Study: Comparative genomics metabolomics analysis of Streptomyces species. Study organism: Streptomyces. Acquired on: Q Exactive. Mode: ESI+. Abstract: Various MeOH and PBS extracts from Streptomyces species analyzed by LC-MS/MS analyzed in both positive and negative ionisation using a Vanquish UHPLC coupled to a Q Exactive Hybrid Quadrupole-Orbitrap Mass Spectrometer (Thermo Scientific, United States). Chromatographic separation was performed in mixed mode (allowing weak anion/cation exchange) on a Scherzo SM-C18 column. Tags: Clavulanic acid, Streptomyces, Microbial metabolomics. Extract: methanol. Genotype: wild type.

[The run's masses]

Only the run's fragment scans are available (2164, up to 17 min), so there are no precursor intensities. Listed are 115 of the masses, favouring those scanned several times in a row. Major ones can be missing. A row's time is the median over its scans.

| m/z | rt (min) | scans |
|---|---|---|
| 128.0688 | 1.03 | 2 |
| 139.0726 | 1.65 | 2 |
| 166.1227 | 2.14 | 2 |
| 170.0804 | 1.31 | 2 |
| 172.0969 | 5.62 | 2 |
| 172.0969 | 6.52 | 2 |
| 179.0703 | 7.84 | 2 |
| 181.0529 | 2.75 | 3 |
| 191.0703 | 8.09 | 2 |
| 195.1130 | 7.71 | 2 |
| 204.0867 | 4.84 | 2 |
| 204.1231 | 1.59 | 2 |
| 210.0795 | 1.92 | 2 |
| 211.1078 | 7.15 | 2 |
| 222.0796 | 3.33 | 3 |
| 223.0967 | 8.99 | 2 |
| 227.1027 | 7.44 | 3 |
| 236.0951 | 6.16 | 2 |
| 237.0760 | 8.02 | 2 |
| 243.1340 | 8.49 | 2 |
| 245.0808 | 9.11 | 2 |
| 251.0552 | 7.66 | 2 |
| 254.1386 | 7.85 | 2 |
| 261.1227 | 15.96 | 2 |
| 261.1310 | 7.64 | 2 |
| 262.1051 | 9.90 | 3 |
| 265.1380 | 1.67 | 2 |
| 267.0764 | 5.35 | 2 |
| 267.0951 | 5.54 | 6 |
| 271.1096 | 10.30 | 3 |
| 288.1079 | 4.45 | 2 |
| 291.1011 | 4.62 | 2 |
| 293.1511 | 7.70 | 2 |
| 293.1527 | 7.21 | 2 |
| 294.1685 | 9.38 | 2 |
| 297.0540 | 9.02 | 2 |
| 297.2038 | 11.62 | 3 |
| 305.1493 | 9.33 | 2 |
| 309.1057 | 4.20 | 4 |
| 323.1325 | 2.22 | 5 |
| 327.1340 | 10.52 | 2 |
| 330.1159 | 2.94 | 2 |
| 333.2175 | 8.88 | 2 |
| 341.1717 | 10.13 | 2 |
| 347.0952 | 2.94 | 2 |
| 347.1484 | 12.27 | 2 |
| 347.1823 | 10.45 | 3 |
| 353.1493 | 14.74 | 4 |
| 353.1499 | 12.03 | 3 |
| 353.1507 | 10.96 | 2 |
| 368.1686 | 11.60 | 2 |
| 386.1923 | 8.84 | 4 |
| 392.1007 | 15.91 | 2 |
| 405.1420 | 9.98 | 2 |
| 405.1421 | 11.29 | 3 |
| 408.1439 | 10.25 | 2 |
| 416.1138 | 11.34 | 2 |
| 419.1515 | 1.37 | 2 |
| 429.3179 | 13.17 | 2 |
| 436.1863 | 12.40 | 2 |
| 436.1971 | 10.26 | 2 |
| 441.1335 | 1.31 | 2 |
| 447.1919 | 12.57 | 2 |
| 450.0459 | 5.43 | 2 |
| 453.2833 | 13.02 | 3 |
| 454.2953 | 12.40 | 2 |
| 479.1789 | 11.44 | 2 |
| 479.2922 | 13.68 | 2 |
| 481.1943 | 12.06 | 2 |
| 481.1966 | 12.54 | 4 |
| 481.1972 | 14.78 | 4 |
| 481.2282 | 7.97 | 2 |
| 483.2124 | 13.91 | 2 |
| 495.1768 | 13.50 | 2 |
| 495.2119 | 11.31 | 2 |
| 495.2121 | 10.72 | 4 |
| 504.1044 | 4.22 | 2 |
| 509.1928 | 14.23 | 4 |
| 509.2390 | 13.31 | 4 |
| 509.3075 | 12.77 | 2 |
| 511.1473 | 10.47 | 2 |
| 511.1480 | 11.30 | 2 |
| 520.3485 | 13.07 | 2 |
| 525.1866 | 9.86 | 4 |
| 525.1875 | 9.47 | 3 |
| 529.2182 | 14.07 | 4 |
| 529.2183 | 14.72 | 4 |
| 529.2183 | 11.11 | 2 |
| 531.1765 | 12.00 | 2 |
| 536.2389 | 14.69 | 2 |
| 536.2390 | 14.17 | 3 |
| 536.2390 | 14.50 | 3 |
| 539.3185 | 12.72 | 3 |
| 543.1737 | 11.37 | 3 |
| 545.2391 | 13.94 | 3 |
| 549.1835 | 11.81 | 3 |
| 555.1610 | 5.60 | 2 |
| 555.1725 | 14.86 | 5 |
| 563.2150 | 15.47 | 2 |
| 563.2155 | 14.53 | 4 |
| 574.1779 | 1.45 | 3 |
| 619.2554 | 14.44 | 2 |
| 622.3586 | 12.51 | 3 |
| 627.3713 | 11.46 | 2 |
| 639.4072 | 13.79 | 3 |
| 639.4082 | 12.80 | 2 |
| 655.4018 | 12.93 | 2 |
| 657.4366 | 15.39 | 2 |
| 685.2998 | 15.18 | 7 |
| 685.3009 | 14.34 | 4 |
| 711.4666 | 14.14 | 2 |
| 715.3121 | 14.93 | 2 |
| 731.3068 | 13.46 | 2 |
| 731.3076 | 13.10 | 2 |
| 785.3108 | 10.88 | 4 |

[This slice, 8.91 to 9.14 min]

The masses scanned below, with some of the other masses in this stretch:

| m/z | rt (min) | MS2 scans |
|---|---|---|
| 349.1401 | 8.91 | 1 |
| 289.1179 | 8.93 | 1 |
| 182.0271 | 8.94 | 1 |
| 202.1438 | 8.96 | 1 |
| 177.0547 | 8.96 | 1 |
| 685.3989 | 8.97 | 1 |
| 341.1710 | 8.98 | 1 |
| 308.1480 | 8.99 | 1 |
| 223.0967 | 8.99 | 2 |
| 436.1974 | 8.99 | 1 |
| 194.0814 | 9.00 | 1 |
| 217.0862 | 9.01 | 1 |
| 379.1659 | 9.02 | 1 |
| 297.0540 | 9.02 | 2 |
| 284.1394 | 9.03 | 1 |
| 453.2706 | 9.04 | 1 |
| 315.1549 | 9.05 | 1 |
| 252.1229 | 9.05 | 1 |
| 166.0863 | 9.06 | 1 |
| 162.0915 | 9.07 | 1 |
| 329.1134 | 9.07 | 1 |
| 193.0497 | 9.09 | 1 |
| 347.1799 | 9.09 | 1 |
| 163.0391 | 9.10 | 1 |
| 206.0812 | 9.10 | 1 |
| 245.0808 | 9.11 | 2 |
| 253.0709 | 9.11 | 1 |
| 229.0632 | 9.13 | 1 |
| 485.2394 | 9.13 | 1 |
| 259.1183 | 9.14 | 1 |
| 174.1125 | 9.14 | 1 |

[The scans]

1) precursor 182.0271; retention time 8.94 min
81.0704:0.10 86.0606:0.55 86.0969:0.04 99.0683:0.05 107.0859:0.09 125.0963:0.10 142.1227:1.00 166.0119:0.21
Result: Unknown.

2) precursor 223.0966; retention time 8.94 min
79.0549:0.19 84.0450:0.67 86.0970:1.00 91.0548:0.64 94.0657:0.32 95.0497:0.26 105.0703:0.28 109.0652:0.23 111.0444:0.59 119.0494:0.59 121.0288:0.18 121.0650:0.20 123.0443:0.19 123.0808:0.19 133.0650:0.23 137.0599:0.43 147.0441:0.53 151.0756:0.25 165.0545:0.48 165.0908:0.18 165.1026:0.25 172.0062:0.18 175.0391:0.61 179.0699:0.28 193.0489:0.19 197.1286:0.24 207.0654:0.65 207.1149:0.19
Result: Mass differences fit C5H8O4 to 91.0548. Fragments with one fitting formula: 165.1026 C9H13N2O+, 137.0599 C8H9O2+, 123.0808 C8H11O+, 123.0443 C7H7O2+, 121.0650 C8H9O+, 111.0444 C6H7O2+, 109.0652 C7H9O+, 105.0703 C8H9+, 95.0497 C6H7O+, 94.0657 C6H8N+, 91.0548 C7H7+, 86.0970 C5H12N+, 84.0450 C4H6NO+, 79.0549 C6H7+. Commonly read as 91.0548 (benzyl or tropylium), 86.0970 (leucine or isoleucine immonium), 84.0450 (glutamate or glutamine fragment), though other structures fit.

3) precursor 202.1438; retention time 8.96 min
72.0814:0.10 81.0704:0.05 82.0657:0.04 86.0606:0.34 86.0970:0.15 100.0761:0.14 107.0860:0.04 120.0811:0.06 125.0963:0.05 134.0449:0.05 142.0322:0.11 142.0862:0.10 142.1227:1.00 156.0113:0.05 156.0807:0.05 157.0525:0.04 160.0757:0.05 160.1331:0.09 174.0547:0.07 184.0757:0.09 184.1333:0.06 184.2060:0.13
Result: Ion C10H20NO3+, likely [M+H]+ of C10H19NO3; structure open. Confidence 0.80.
Annotated peaks:
72.0814 = C4H10N+
81.0704 = C6H9+
82.0657 = C5H8N+
86.0606 = C4H8NO+
86.0970 = C5H12N+
100.0761 = C5H10NO+
107.0860 = C8H11+
120.0811 = C8H10N+
125.0963 = C8H13O+
142.0862 = C7H12NO2+
142.1227 = C8H16NO+
160.1331 = C8H18NO2+
184.1333 = C10H18NO2+

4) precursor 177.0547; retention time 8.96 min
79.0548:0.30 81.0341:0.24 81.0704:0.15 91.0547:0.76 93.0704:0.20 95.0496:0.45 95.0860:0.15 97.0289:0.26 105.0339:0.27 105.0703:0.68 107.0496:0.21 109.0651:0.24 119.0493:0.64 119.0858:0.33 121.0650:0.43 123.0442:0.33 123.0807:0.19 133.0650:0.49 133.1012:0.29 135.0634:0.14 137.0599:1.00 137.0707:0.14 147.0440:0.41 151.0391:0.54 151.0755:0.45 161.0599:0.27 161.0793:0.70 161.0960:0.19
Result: Mass differences fit CH2O to 147.0440, CO2 to 133.0650, C3H2O3 to 91.0547. Fragments with one fitting formula: 151.0391 C8H7O3+, 137.0599 C8H9O2+, 123.0442 C7H7O2+, 121.0650 C8H9O+, 107.0496 C7H7O+, 105.0703 C8H9+, 97.0289 C5H5O2+, 95.0496 C6H7O+, 91.0547 C7H7+, 81.0704 C6H9+, 81.0341 C5H5O+, 79.0548 C6H7+. Commonly read as 91.0547 (benzyl or tropylium), though other structures fit.

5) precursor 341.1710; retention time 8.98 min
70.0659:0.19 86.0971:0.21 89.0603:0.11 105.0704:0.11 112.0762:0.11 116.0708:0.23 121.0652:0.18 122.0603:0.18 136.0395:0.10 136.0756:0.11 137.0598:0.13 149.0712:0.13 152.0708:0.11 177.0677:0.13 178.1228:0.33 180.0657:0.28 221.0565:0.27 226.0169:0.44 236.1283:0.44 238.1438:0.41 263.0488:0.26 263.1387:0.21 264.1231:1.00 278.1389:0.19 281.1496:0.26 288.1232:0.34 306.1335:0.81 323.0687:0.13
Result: Tentative composition C16H25N2O6+. Confidence 0.65.
Annotated peaks:
70.0659 = C4H8N+
86.0971 = C5H12N+
89.0603 = C4H9O2+
105.0704 = C8H9+
112.0762 = C6H10NO+
116.0708 = C5H10NO2+
121.0652 = C8H9O+
122.0603 = C7H8NO+
136.0395 = C7H6NO2+
136.0756 = C8H10NO+
137.0598 = C8H9O2+
149.0712 = C8H9N2O+
152.0708 = C8H10NO2+
178.1228 = C11H16NO+
180.0657 = C9H10NO3+
236.1283 = C13H18NO3+
238.1438 = C13H20NO3+
264.1231 = C14H18NO4+
278.1389 = C15H20NO4+
281.1496 = C14H21N2O4+
288.1232 = C16H18NO4+
306.1335 = C16H20NO5+

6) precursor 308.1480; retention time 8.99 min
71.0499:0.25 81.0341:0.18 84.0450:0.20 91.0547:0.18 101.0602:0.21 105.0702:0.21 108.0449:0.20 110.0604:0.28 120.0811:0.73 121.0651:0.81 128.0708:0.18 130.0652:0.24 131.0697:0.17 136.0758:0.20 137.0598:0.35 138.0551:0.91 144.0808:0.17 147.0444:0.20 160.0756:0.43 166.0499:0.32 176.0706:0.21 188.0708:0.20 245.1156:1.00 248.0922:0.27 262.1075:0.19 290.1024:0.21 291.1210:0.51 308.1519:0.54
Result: Mass differences fit NH3 to 291.1210, C2H6O to 262.1075. Fragments with one fitting formula: 166.0499 C8H8NO3+, 144.0808 C10H10N+, 138.0551 C7H8NO2+, 136.0758 C8H10NO+, 130.0652 C9H8N+, 128.0708 C6H10NO2+, 121.0651 C8H9O+, 120.0811 C8H10N+, 110.0604 C6H8NO+, 108.0449 C6H6NO+, 105.0702 C8H9+, 101.0602 C5H9O2+, 91.0547 C7H7+, 84.0450 C4H6NO+, 81.0341 C5H5O+. Commonly read as 136.0758 (tyrosine immonium), 130.0652 (indole methylene), 120.0811 (phenylalanine immonium), though other structures fit.

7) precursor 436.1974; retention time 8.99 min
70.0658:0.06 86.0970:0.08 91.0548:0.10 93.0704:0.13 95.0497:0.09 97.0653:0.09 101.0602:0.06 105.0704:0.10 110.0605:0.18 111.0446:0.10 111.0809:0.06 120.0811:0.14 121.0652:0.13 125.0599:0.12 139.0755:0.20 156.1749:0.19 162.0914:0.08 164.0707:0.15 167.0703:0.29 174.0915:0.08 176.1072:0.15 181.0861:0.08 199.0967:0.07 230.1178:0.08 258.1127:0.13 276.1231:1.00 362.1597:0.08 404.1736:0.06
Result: Tentative formulas, best first: C22H30NO8+ 0.43. Fragments with one fitting formula: 162.0914 C10H12NO+, 156.1749 C10H22N+, 125.0599 C7H9O2+, 121.0652 C8H9O+, 120.0811 C8H10N+, 111.0809 C7H11O+, 111.0446 C6H7O2+, 110.0605 C6H8NO+, 105.0704 C8H9+, 101.0602 C5H9O2+, 97.0653 C6H9O+, 95.0497 C6H7O+, 93.0704 C7H9+, 91.0548 C7H7+, 86.0970 C5H12N+.

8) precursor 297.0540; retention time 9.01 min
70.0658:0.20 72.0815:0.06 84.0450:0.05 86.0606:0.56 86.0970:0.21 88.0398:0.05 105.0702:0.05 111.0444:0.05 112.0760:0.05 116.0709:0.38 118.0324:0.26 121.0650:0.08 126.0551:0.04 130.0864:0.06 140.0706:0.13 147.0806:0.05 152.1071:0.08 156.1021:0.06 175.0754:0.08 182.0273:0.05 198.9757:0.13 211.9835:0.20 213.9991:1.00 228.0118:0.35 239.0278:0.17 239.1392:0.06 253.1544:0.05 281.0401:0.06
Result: Fragments with one fitting formula: 140.0706 C7H10NO2+, 121.0650 C8H9O+, 116.0709 C5H10NO2+, 105.0702 C8H9+, 86.0970 C5H12N+, 86.0606 C4H8NO+. Commonly read as 86.0970 (leucine or isoleucine immonium), though other structures fit.

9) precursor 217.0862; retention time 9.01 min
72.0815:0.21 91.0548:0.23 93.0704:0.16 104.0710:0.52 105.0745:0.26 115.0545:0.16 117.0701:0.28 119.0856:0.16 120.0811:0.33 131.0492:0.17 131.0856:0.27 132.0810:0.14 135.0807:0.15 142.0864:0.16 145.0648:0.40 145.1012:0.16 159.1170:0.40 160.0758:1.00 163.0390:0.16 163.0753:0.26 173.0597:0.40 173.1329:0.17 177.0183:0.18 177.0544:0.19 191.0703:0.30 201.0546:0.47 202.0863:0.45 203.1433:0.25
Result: Mass differences fit C3H2O3 to 131.0856. Fragments with one fitting formula: 160.0758 C10H10NO+, 145.1012 C11H13+, 145.0648 C10H9O+, 142.0864 C7H12NO2+, 135.0807 C9H11O+, 131.0856 C10H11+, 131.0492 C9H7O+, 119.0856 C9H11+, 117.0701 C9H9+, 115.0545 C9H7+, 93.0704 C7H9+, 91.0548 C7H7+. Commonly read as 91.0548 (benzyl or tropylium), though other structures fit.

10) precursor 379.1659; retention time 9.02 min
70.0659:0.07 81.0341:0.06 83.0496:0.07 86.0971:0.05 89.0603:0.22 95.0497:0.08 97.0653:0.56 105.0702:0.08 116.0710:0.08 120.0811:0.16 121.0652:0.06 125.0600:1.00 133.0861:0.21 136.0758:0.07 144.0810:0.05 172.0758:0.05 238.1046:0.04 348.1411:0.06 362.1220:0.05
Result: Fragments with one fitting formula: 136.0758 C8H10NO+, 133.0861 C6H13O3+, 125.0600 C7H9O2+, 121.0652 C8H9O+, 120.0811 C8H10N+, 116.0710 C5H10NO2+, 105.0702 C8H9+, 97.0653 C6H9O+, 95.0497 C6H7O+, 89.0603 C4H9O2+, 86.0971 C5H12N+, 83.0496 C5H7O+, 81.0341 C5H5O+. Commonly read as 133.0861 (polyethylene glycol unit), 120.0811 (phenylalanine immonium), 89.0603 (polyethylene glycol unit), though other structures fit.

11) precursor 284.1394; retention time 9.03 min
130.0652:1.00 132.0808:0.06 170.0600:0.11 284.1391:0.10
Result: C16H17N3O2, seen as [M+H]+. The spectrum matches cyclo(L-Trp-L-Pro), O=C1NC(Cc2c[nH]c3ccccc23)C(=O)N2CCCC12 (MSI level 2). A positional isomer or stereoisomer could give the same spectrum. (Organic acids and derivatives / Carboxylic acids and derivatives).
Annotated peaks:
130.0652 = C9H8N+ indolylmethyl (quinolinium)
132.0808 = C9H10N+ from *Cc1c[nH]c2ccccc12
170.0600 = C11H8NO+
284.1391 = C16H18N3O2+ precursor

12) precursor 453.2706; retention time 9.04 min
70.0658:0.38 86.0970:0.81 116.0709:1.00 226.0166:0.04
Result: The ion is C22H37N4O6+. Confidence 0.99.
Annotated peaks:
70.0658 = C4H8N+
86.0970 = C5H12N+
116.0709 = C5H10NO2+

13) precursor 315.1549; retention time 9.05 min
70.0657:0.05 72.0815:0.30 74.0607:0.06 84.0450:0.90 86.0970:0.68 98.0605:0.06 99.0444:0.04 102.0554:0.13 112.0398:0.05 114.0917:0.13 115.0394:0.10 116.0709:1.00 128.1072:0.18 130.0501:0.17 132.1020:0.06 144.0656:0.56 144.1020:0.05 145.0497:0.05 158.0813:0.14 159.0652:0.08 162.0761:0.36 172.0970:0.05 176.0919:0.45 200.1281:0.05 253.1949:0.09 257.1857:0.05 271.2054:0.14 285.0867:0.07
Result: Tentative composition C14H23N2O6+. Confidence 0.64.
Annotated peaks:
70.0657 = C4H8N+
72.0815 = C4H10N+
74.0607 = C3H8NO+
84.0450 = C4H6NO+
86.0970 = C5H12N+
98.0605 = C5H8NO+
99.0444 = C5H7O2+
102.0554 = C4H8NO2+
112.0398 = C5H6NO2+
114.0917 = C6H12NO+
115.0394 = C5H7O3+
116.0709 = C5H10NO2+
128.1072 = C7H14NO+
130.0501 = C5H8NO3+
132.1020 = C6H14NO2+
144.0656 = C6H10NO3+
144.1020 = C7H14NO2+
145.0497 = C6H9O4+
158.0813 = C7H12NO3+
159.0652 = C7H11O4+
162.0761 = C6H12NO4+
172.0970 = C8H14NO3+
176.0919 = C7H14NO4+
200.1281 = C10H18NO3+

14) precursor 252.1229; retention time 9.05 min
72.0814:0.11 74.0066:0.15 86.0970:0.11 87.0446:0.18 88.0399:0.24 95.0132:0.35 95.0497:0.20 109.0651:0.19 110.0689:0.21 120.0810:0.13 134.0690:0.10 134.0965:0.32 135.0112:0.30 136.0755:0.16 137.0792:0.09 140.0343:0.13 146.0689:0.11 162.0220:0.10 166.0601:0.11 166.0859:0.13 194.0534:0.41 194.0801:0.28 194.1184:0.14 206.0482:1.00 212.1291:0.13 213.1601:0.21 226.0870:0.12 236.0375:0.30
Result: Tentative composition C13H18NO4+. Some main peaks are unassigned, so the spectrum may be mixed.

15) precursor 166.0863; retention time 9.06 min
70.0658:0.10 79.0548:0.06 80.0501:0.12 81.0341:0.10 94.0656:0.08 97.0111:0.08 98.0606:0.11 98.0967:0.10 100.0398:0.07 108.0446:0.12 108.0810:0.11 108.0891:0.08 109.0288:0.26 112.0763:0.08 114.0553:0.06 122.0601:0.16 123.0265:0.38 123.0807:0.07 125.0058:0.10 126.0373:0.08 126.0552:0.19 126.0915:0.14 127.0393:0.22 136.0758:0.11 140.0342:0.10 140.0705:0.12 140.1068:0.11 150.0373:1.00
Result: Tentative composition C9H12NO2+. Some main peaks are unassigned, so the spectrum may be mixed.

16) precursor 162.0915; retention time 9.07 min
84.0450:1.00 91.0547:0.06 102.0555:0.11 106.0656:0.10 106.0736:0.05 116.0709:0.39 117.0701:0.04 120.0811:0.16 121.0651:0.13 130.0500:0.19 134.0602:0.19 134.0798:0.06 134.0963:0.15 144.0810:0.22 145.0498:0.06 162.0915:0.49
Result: The ion is C10H12NO+. Confidence 0.99.
Annotated peaks:
84.0450 = C4H6NO+
91.0547 = C7H7+
106.0656 = C7H8N+
117.0701 = C9H9+
120.0811 = C8H10N+
121.0651 = C8H9O+
134.0602 = C8H8NO+
134.0963 = C9H12N+
144.0810 = C10H10N+
162.0915 = C10H12NO+ precursor

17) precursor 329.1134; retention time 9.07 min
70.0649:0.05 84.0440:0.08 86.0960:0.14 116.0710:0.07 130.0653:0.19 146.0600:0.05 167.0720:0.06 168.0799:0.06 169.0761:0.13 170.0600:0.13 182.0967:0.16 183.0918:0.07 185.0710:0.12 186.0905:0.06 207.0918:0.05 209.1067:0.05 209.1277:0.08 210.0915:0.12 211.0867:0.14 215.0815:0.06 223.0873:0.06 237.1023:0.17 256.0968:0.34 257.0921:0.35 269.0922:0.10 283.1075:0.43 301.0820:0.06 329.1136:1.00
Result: Ion C17H17N2O5+, likely [M+H]+ of C17H16N2O5; structure open. Confidence 0.85.
Annotated peaks:
70.0649 = C4H8N+
84.0440 = C4H6NO+
116.0710 = C5H10NO2+
130.0653 = C9H8N+
146.0600 = C9H8NO+
169.0761 = C11H9N2+
170.0600 = C11H8NO+
182.0967 = C13H12N+
183.0918 = C12H11N2+
185.0710 = C11H9N2O+
207.0918 = C14H11N2+
210.0915 = C14H12NO+
211.0867 = C13H11N2O+
215.0815 = C12H11N2O2+
223.0873 = C14H11N2O+
237.1023 = C15H13N2O+
256.0968 = C15H14NO3+
257.0921 = C14H13N2O3+
269.0922 = C15H13N2O3+
301.0820 = C15H13N2O5+
329.1136 = C17H17N2O5+ precursor

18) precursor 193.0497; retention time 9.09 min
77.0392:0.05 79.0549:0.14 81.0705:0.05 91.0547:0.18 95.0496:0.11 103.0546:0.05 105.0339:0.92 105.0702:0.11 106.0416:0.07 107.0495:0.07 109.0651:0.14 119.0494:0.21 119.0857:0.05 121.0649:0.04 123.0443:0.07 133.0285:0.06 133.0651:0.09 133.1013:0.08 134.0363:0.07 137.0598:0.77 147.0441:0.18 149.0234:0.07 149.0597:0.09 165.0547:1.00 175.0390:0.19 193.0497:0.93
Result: The ion is C10H9O4+. Confidence 1.00.
Annotated peaks:
77.0392 = C6H5+
79.0549 = C6H7+
91.0547 = C7H7+
95.0496 = C6H7O+
103.0546 = C8H7+
105.0339 = C7H5O+
105.0702 = C8H9+
107.0495 = C7H7O+
109.0651 = C7H9O+
119.0494 = C8H7O+
121.0649 = C8H9O+
123.0443 = C7H7O2+
133.0285 = C8H5O2+
137.0598 = C8H9O2+
147.0441 = C9H7O2+
149.0234 = C8H5O3+
149.0597 = C9H9O2+
165.0547 = C9H9O3+
175.0390 = C10H7O3+
193.0497 = C10H9O4+ precursor

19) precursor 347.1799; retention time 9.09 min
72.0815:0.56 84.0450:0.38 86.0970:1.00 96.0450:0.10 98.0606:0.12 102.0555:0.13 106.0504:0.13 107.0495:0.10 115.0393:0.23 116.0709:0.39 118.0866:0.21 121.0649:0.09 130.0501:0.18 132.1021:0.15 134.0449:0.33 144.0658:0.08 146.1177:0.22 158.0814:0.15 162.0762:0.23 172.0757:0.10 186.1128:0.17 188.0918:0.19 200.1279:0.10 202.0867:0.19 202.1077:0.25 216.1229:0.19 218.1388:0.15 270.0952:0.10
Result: Mass differences fit C5H7NO3 to 218.1388. Fragments with one fitting formula: 172.0757 C11H10NO+, 162.0762 C6H12NO4+, 158.0814 C7H12NO3+, 146.1177 C7H16NO2+, 144.0658 C6H10NO3+, 132.1021 C6H14NO2+, 130.0501 C5H8NO3+, 121.0649 C8H9O+, 118.0866 C5H12NO2+, 116.0709 C5H10NO2+, 115.0393 C5H7O3+, 107.0495 C7H7O+, 106.0504 C3H8NO3+, 102.0555 C4H8NO2+, 98.0606 C5H8NO+, 96.0450 C5H6NO+, 86.0970 C5H12N+, 84.0450 C4H6NO+. Commonly read as 86.0970 (leucine or isoleucine immonium), 84.0450 (glutamate or glutamine fragment), though other structures fit.

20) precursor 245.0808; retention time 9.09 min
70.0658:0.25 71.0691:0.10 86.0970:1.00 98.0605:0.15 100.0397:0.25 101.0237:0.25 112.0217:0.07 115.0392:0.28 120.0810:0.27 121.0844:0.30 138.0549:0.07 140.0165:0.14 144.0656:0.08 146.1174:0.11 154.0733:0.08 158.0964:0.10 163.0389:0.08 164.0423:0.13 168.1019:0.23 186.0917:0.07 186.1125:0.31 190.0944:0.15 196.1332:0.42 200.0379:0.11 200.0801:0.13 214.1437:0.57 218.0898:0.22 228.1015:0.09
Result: Fragments with one fitting formula: 138.0549 C7H8NO2+, 101.0237 C4H5O3+, 100.0397 C4H6NO2+, 98.0605 C5H8NO+, 86.0970 C5H12N+. Commonly read as 86.0970 (leucine or isoleucine immonium), though other structures fit.

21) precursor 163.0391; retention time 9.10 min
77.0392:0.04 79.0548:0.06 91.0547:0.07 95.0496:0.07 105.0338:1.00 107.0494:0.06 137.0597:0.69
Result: The ion is C9H7O3+. Confidence 0.99.
Annotated peaks:
77.0392 = C6H5+
79.0548 = C6H7+
91.0547 = C7H7+
105.0338 = C7H5O+
107.0494 = C7H7O+

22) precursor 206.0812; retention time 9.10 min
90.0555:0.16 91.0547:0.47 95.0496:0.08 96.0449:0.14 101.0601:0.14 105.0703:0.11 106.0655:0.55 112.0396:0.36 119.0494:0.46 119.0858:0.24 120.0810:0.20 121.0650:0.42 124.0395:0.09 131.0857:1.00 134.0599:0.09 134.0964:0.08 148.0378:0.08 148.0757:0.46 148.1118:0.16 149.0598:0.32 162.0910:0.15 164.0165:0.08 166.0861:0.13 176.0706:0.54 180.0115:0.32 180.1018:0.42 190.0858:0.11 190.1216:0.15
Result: Ion C11H12NO3+, likely [M+H]+ of C11H11NO3; structure open. Confidence 0.82.
Annotated peaks:
90.0555 = C3H8NO2+
91.0547 = C7H7+
95.0496 = C6H7O+
96.0449 = C5H6NO+
101.0601 = C5H9O2+
105.0703 = C8H9+
106.0655 = C7H8N+
112.0396 = C5H6NO2+
119.0494 = C8H7O+
119.0858 = C9H11+
120.0810 = C8H10N+
121.0650 = C8H9O+
124.0395 = C6H6NO2+
131.0857 = C10H11+
134.0599 = C8H8NO+
134.0964 = C9H12N+
148.0757 = C9H10NO+
149.0598 = C9H9O2+
162.0910 = C10H12NO+
176.0706 = C10H10NO2+

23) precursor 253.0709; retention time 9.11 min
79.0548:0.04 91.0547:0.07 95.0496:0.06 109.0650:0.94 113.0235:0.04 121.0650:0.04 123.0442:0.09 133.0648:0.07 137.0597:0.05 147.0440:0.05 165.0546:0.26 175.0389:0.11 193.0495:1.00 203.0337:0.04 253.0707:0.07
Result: Ion C12H13O6+, likely [M+H]+ of C12H12O6; structure open. Confidence 0.86.
Annotated peaks:
79.0548 = C6H7+
91.0547 = C7H7+
95.0496 = C6H7O+
109.0650 = C7H9O+
113.0235 = C5H5O3+
121.0650 = C8H9O+
123.0442 = C7H7O2+
133.0648 = C9H9O+
137.0597 = C8H9O2+
147.0440 = C9H7O2+
165.0546 = C9H9O3+
175.0389 = C10H7O3+
193.0495 = C10H9O4+
203.0337 = C11H7O4+
253.0707 = C12H13O6+ precursor

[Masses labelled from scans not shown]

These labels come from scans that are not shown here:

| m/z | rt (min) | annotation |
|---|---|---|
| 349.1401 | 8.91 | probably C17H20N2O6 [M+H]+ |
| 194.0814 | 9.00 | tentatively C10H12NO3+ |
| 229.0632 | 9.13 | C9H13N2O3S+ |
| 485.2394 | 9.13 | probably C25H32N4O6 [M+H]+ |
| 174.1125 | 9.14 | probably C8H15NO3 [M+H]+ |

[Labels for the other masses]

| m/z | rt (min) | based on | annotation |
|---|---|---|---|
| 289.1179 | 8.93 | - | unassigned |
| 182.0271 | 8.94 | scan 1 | unassigned |
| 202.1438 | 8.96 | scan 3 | probably C10H19NO3 [M+H]+ |
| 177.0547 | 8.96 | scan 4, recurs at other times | unassigned (perhaps background, or a peak's tail) |
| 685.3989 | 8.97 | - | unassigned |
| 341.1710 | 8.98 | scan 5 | tentatively C16H25N2O6+ |
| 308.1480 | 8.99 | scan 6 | unassigned |
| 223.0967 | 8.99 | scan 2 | unassigned |
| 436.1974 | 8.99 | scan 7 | unassigned |
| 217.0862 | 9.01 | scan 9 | unassigned |
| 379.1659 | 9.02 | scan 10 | unassigned |
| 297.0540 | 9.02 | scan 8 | unassigned |
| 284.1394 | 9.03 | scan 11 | putatively cyclo(L-Trp-L-Pro), C16H17N3O2 [M+H]+ |
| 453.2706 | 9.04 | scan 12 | C22H37N4O6+ |
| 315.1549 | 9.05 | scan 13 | tentatively C14H23N2O6+ |
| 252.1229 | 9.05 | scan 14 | tentatively C13H18NO4+ (the spectrum may be mixed) |
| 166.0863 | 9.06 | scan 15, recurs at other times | tentatively C9H12NO2+ (the spectrum may be mixed) (perhaps background, or a peak's tail) |
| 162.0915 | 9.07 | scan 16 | C10H12NO+ |
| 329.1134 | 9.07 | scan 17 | probably C17H16N2O5 [M+H]+ |
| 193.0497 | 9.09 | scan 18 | C10H9O4+ |
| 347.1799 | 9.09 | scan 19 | unassigned |
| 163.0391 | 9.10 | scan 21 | C9H7O3+ |
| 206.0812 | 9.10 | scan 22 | probably C11H11NO3 [M+H]+ |
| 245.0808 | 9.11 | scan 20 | unassigned |
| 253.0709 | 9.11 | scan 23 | probably C12H12O6 [M+H]+ |
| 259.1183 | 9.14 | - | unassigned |